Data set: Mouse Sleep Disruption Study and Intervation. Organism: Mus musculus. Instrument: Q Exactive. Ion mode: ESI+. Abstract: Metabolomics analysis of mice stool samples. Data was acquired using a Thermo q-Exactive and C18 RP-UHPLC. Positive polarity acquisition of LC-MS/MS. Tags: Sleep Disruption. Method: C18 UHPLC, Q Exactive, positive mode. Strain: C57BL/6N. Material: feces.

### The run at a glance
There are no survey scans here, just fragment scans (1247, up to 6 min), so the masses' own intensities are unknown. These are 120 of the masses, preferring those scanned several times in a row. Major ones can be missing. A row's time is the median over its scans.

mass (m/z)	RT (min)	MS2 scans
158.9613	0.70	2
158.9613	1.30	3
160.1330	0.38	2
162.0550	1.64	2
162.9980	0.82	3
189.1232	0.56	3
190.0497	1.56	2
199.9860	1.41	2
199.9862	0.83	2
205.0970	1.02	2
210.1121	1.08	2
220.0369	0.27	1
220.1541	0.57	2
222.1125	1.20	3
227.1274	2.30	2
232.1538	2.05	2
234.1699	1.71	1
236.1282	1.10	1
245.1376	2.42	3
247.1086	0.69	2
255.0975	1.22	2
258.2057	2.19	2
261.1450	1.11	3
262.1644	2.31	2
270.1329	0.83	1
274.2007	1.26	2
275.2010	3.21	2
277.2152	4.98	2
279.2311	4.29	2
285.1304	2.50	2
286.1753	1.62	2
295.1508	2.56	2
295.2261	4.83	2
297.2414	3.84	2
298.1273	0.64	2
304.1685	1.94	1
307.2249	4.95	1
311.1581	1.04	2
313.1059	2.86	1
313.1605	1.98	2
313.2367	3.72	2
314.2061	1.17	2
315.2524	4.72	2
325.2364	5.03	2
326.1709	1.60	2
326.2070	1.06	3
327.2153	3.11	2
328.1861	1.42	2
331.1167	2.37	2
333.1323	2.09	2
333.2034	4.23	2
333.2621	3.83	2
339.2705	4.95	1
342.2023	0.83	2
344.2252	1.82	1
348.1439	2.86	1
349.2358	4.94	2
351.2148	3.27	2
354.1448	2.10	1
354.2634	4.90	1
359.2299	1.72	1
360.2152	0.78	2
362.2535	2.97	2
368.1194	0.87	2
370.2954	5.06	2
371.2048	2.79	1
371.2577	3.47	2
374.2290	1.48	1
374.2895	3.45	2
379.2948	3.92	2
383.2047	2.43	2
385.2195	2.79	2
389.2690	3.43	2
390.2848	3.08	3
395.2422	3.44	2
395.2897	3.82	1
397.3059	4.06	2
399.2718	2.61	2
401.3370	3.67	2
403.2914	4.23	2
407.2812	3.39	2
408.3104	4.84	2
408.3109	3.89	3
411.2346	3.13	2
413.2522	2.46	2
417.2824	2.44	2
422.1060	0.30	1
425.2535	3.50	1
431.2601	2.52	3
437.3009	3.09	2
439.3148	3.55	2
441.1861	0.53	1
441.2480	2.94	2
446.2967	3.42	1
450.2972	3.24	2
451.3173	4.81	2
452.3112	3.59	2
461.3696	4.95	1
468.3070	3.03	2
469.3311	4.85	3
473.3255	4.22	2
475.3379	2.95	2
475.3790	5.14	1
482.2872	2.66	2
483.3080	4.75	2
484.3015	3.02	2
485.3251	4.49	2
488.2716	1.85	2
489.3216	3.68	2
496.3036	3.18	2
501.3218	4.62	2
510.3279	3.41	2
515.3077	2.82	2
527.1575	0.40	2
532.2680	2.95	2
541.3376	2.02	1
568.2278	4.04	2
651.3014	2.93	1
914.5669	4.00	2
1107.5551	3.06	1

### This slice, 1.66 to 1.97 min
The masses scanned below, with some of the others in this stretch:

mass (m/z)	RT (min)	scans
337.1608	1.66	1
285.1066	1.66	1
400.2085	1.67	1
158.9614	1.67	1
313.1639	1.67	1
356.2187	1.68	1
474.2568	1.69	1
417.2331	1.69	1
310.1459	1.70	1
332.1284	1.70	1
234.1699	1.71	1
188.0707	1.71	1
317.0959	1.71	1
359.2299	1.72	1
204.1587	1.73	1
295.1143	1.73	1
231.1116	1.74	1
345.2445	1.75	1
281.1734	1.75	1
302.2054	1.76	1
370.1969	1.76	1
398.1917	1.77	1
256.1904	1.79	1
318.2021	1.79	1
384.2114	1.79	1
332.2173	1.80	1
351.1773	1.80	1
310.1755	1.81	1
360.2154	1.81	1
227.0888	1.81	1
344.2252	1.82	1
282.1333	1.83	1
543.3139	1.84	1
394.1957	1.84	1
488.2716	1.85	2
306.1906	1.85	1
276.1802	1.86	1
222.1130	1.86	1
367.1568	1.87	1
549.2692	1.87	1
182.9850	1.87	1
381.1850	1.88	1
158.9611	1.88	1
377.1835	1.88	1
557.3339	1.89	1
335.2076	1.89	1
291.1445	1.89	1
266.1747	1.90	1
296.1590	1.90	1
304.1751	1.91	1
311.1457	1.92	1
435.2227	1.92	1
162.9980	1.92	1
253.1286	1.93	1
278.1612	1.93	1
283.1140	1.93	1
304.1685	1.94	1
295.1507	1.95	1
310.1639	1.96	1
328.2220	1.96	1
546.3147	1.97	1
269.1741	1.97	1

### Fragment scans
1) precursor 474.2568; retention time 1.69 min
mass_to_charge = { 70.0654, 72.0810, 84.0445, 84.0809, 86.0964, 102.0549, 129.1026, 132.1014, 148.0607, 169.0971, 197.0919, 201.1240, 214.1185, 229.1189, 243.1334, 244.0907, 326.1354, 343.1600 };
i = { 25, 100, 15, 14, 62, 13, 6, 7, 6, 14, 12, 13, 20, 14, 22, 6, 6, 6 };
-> Ion formula probably C20H36N5O8+.

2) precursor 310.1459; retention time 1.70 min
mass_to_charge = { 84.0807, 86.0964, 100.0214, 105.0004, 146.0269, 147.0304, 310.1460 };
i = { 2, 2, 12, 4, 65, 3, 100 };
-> Ranked ion formulas (unconfirmed): C16H24NO3S+, score 0.72. Top candidate: [M+H]+ of C16H23NO3S.

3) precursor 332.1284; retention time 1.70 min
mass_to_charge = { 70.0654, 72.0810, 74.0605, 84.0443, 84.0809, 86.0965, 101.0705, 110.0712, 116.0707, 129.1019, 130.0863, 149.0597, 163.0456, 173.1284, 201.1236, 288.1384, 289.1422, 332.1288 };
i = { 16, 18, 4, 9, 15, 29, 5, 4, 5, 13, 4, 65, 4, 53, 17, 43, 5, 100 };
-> Losses from the precursor: CO2 to 288.1384. Small ions: 86.0965 C5H12N+, 84.0809 C5H10N+, 84.0443 C4H6NO+, 72.0810 C4H10N+, 70.0654 C4H8N+.

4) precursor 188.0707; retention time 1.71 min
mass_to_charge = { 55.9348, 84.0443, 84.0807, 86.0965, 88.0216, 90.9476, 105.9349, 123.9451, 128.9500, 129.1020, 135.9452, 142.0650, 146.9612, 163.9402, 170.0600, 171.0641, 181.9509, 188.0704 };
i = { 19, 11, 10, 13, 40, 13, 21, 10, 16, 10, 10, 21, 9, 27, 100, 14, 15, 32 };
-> Ion formula C11H10NO2+; adduct and structure open. May be an in-source fragment. Some main peaks are unassigned, so the spectrum may be mixed.

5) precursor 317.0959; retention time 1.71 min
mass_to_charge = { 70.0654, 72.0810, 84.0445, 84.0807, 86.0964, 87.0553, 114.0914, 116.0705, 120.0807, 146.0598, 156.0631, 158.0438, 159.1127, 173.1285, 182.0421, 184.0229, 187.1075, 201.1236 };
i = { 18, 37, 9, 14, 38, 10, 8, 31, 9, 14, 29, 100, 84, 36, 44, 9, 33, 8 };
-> Ion formula probably C11H14N6NaO4+.

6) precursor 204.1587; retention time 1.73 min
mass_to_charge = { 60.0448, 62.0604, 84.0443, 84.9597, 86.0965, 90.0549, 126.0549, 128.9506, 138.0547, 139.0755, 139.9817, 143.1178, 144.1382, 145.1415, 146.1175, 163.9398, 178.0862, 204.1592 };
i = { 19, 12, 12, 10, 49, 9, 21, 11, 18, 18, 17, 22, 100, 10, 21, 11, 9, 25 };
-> Likely formula C10H21NO3 ([M+H]+, ion C10H22NO3+).

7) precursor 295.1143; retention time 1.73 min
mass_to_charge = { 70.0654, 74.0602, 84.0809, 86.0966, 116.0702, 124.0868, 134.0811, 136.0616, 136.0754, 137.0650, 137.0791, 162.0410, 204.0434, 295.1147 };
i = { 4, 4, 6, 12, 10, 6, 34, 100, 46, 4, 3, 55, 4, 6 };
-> Likely formula C11H14N6O4 ([M+H]+, ion C11H15N6O4+).

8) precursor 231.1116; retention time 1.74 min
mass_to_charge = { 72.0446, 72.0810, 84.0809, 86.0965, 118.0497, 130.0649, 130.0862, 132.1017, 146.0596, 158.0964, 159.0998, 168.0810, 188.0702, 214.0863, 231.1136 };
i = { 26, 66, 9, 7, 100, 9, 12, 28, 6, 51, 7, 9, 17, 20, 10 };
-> [M+H]+ of C13H14N2O2; best candidate, uncertain: Tetrahydroharman-3-carboxylic acid, CC1NC(C(=O)O)Cc2c1[nH]c1ccccc21. Class: Harmala alkaloids.
Chance of each structure for C13H14N2O2 [M+H]+:
- Tetrahydroharman-3-carboxylic acid, CC1NC(C(=O)O)Cc2c1[nH]c1ccccc21 (52%)
- not listed (48%)

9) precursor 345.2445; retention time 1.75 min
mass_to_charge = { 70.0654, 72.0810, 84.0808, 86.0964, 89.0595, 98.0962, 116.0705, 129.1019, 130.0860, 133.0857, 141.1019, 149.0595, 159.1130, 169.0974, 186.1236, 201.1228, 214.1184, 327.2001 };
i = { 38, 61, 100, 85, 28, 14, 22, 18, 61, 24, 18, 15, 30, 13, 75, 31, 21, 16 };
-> Small ions: 89.0595 C4H9O2+, 86.0964 C5H12N+, 84.0808 C5H10N+, 72.0810 C4H10N+, 70.0654 C4H8N+.

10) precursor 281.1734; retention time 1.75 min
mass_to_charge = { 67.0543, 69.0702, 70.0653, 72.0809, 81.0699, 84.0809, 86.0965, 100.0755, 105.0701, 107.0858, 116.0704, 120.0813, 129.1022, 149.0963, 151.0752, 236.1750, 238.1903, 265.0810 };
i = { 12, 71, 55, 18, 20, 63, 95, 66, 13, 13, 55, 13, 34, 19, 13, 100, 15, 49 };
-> Small ions: 116.0704 C5H10NO2+, 86.0965 C5H12N+, 84.0809 C5H10N+, 70.0653 C4H8N+, 69.0702 C5H9+.

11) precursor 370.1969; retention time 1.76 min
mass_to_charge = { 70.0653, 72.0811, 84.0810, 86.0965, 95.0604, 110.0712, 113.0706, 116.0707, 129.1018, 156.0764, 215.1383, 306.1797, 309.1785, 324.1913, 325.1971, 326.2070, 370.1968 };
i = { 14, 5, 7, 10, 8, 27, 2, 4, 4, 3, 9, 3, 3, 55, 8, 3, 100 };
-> Ion formula probably C17H28N3O6+. This ion alone may not settle the call.

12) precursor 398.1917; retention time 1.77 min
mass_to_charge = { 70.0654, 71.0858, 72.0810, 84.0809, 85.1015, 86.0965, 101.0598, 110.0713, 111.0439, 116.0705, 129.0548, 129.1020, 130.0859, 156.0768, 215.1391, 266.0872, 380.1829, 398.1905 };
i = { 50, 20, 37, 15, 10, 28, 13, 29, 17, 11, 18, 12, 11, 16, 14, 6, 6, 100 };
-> Ion formula probably C18H28N3O7+.

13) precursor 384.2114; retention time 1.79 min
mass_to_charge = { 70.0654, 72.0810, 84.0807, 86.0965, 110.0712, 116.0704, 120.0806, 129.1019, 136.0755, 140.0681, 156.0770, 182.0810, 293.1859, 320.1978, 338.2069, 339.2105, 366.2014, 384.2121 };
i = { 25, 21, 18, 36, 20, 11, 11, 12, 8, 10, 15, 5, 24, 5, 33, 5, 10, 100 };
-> Likely formula C18H29N3O6 ([M+H]+, ion C18H30N3O6+).
Chance of each structure for C18H29N3O6 [M+H]+:
- CCCNC(=O)C1OC1C(=O)NC(C(=O)N1CCCC1C(=O)O)C(C)CC (19%)
- not listed (81%)

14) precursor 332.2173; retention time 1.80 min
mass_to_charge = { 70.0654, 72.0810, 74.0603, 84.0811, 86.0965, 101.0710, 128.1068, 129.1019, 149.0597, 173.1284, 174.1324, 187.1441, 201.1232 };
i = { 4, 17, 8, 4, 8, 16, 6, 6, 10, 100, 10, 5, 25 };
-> Likely formula C15H29N3O5 ([M+H]+, ion C15H30N3O5+).
Chance of each structure for C15H29N3O5 [M+H]+:
- Thr-Val-Leu, CC(C)CC(NC(=O)C(NC(=O)C(N)C(C)O)C(C)C)C(=O)O (20%)
- Thr-Val-Ile, CCC(C)C(NC(=O)C(NC(=O)C(N)C(C)O)C(C)C)C(=O)O (14%)
- not listed (66%)

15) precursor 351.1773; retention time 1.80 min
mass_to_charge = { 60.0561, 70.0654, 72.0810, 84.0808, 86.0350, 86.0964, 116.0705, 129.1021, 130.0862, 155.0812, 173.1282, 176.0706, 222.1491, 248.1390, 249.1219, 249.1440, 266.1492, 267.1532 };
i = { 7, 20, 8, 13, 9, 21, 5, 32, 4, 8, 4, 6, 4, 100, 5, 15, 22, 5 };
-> Likely formula C14H27N3O5S ([M+H]+, ion C14H28N3O5S+). The selected precursor is its M+1 isotope peak.

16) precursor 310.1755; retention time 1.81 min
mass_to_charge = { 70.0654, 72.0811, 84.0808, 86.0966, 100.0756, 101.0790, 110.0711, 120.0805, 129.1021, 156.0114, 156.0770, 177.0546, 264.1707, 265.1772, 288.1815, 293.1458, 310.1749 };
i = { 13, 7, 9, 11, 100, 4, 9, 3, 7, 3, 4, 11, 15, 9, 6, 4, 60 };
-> Ion formula probably C13H25N3NaO4+.

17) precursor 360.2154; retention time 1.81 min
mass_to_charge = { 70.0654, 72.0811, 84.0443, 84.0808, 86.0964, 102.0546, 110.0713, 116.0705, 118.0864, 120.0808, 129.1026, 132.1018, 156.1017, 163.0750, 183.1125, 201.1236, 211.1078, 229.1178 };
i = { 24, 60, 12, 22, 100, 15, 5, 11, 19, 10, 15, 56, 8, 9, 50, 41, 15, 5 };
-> [M+H]+ of C16H29N3O6; a weak lead is Glu-Val-Ile, CCC(C)C(NC(=O)C(NC(=O)C(N)CCC(=O)O)C(C)C)C(=O)O or something close to it.
Chance of each structure for C16H29N3O6 [M+H]+:
- Glu-Val-Ile, CCC(C)C(NC(=O)C(NC(=O)C(N)CCC(=O)O)C(C)C)C(=O)O (25%)
- Glu-Val-Leu, CC(C)CC(NC(=O)C(NC(=O)C(N)CCC(=O)O)C(C)C)C(=O)O (13%)
- not listed (62%)

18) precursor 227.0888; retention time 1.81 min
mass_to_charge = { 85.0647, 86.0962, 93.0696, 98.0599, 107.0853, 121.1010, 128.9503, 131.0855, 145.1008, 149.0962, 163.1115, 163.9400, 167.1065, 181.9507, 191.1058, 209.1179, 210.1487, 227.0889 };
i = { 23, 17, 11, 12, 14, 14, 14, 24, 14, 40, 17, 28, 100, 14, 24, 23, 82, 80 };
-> No confident match or formula.

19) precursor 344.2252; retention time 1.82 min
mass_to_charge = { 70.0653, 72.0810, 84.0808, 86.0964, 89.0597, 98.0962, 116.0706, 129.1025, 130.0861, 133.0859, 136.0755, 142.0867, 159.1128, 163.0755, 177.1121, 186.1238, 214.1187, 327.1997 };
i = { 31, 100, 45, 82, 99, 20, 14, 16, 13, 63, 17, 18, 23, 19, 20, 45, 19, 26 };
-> Ion formula C14H34NO8+; adduct and structure open. Class: Organooxygen compounds. This scan alone may not settle the call.

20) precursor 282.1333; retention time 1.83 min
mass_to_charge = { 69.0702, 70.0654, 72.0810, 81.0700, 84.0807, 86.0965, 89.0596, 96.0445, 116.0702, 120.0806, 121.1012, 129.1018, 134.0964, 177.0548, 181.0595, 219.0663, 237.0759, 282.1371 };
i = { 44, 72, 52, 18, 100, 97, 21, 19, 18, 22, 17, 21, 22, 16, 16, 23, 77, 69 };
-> Likely formula C14H19NO5 ([M+H]+, ion C14H20NO5+). This scan alone may not settle the call.

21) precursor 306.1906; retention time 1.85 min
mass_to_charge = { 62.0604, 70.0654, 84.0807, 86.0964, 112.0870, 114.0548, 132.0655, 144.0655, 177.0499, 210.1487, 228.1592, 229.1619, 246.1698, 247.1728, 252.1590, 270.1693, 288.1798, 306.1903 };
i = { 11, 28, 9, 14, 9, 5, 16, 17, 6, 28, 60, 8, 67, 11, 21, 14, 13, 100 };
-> Likely formula C14H27NO6 ([M+H]+, ion C14H28NO6+).

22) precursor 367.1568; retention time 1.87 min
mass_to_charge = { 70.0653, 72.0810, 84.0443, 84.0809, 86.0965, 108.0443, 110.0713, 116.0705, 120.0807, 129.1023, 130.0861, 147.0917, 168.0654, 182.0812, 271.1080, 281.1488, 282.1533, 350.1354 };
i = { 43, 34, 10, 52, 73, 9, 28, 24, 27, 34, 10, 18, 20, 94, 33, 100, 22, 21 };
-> Small ions: 120.0807 C8H10N+, 86.0965 C5H12N+, 84.0809 C5H10N+, 72.0810 C4H10N+, 70.0653 C4H8N+.

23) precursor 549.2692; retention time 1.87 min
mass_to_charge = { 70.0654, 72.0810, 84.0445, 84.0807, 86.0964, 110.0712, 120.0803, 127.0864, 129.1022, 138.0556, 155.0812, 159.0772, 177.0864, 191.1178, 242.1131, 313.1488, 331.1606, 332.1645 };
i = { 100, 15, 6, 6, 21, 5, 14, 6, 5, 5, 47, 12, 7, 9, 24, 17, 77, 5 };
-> Ion formula probably C30H37N4O6+. This ion alone may not settle the call.

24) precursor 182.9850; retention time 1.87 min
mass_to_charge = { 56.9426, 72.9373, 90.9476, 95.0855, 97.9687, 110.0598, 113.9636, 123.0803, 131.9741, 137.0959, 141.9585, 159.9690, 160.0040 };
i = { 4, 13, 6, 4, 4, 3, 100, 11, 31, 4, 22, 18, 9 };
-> Reads as inorganic or metal-containing ion.

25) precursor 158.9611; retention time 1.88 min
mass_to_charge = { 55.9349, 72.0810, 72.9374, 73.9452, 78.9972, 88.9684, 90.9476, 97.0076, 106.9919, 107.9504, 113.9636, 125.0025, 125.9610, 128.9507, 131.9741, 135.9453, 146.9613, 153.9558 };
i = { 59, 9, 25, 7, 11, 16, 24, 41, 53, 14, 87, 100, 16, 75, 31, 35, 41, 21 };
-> Reads as inorganic or metal-containing ion.

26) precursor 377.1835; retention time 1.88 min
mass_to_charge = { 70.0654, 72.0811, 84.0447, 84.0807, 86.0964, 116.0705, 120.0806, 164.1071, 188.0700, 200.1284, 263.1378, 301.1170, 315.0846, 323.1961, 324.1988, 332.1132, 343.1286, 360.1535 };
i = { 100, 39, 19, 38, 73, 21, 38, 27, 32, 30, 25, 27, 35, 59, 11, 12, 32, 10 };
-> Likely formula C15H28N4O5S ([M+H]+, ion C15H29N4O5S+). This scan alone may not settle the call.

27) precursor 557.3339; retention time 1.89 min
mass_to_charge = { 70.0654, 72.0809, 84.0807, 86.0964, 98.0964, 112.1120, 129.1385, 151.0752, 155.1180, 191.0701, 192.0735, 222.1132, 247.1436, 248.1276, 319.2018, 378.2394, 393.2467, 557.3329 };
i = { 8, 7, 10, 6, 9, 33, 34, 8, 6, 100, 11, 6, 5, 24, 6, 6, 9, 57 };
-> Ion formula probably C30H45N4O6+.

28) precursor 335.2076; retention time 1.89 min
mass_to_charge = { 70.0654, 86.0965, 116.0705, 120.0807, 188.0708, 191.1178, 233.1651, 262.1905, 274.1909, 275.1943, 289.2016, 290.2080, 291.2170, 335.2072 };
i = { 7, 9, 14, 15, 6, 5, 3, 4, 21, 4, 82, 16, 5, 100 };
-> Ranked ion formulas (unconfirmed): C17H27N4O3+, score 0.64. Top candidate: [M+H]+ of C17H26N4O3. Losses from the precursor: CH2O2 to 289.2016. Small ions: 120.0807 C8H10N+, 116.0705 C5H10NO2+, 86.0965 C5H12N+, 70.0654 C4H8N+.

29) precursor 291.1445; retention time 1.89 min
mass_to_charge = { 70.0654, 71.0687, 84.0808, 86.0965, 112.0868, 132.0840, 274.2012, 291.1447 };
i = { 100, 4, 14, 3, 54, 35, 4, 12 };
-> Ion formula probably C14H19N4O3+. This spectrum alone may not be enough to confirm it.
Chance of each structure for C14H18N4O3 [M+H]+:
- N=C(N)NCC(O)CC(=O)NC(=O)C=Cc1ccccc1 (in silico) (11%)
- not listed (89%)

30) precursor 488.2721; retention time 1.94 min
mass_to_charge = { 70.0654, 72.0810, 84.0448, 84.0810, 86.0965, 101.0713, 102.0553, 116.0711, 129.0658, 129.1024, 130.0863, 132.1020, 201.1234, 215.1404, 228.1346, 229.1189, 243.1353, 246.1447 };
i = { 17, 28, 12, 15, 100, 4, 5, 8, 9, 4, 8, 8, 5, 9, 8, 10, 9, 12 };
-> Ion formula probably C21H38N5O8+.

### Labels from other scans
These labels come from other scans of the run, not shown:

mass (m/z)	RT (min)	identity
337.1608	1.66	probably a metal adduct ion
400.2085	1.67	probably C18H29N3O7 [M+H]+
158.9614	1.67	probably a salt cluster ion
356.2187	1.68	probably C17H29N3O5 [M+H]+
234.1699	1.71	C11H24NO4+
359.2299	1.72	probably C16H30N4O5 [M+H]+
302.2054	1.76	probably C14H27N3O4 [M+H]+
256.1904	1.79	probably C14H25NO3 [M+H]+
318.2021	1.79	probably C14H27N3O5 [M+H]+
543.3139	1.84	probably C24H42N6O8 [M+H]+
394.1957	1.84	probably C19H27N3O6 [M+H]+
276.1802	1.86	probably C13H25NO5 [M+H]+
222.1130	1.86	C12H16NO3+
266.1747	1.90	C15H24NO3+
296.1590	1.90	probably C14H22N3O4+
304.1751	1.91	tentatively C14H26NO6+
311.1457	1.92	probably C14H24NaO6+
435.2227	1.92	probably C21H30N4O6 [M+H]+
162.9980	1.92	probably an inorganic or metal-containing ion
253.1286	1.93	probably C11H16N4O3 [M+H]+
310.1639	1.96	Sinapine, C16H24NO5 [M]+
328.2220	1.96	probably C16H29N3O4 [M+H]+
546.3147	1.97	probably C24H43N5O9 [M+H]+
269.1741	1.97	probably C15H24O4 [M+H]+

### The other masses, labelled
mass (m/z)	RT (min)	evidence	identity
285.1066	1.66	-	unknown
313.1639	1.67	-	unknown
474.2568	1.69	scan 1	tentatively C20H36N5O8+
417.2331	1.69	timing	probably [M+NH4]+ of the molecule that gives 400.2085 (C18H29N3O7)
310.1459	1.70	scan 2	unknown
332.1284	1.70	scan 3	unknown
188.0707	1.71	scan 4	probably C11H10NO2+ (the spectrum may be mixed)
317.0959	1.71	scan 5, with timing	probably [M+Na]+ of the molecule that gives 295.1143 (C11H14N6O4)
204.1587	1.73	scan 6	probably C10H21NO3 [M+H]+
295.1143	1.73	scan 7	probably C11H14N6O4 [M+H]+
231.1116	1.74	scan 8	tentatively Tetrahydroharman-3-carboxylic acid, C13H14N2O2 [M+H]+
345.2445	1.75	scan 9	unknown
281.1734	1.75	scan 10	unknown
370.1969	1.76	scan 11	tentatively C17H28N3O6+
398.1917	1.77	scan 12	tentatively C18H28N3O7+
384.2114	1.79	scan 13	probably C18H29N3O6 [M+H]+
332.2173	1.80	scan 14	probably C15H29N3O5 [M+H]+
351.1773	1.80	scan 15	perhaps an isotope peak of C14H28N3O5S+
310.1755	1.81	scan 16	tentatively C13H25N3NaO4+
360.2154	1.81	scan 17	tentatively Glu-Val-Ile or an isomer, C16H29N3O6 [M+H]+
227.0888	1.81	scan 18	unknown
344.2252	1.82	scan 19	probably C14H34NO8+
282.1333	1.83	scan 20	probably C14H19NO5 [M+H]+
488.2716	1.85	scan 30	tentatively C21H38N5O8+
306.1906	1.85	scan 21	probably C14H27NO6 [M+H]+
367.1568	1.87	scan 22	unknown
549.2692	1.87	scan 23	tentatively C30H37N4O6+
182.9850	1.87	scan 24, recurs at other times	probably an inorganic or metal-containing ion (perhaps background, or a peak's tail)
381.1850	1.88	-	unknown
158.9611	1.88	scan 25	probably an inorganic or metal-containing ion
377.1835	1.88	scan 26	probably C15H28N4O5S [M+H]+
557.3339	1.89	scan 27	tentatively C30H45N4O6+
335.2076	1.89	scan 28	unknown
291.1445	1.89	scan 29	tentatively C14H19N4O3+
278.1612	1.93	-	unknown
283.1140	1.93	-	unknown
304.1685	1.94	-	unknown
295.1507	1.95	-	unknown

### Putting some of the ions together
- At 1.67 min, 2 masses probably come from one molecule, C18H29N3O7: 400.2085 [M+H]+ and 417.2331 [M+NH4]+.
- At 1.73 min, 2 masses probably come from one molecule, C11H14N6O4: 295.1143 [M+H]+ and 317.0959 [M+Na]+.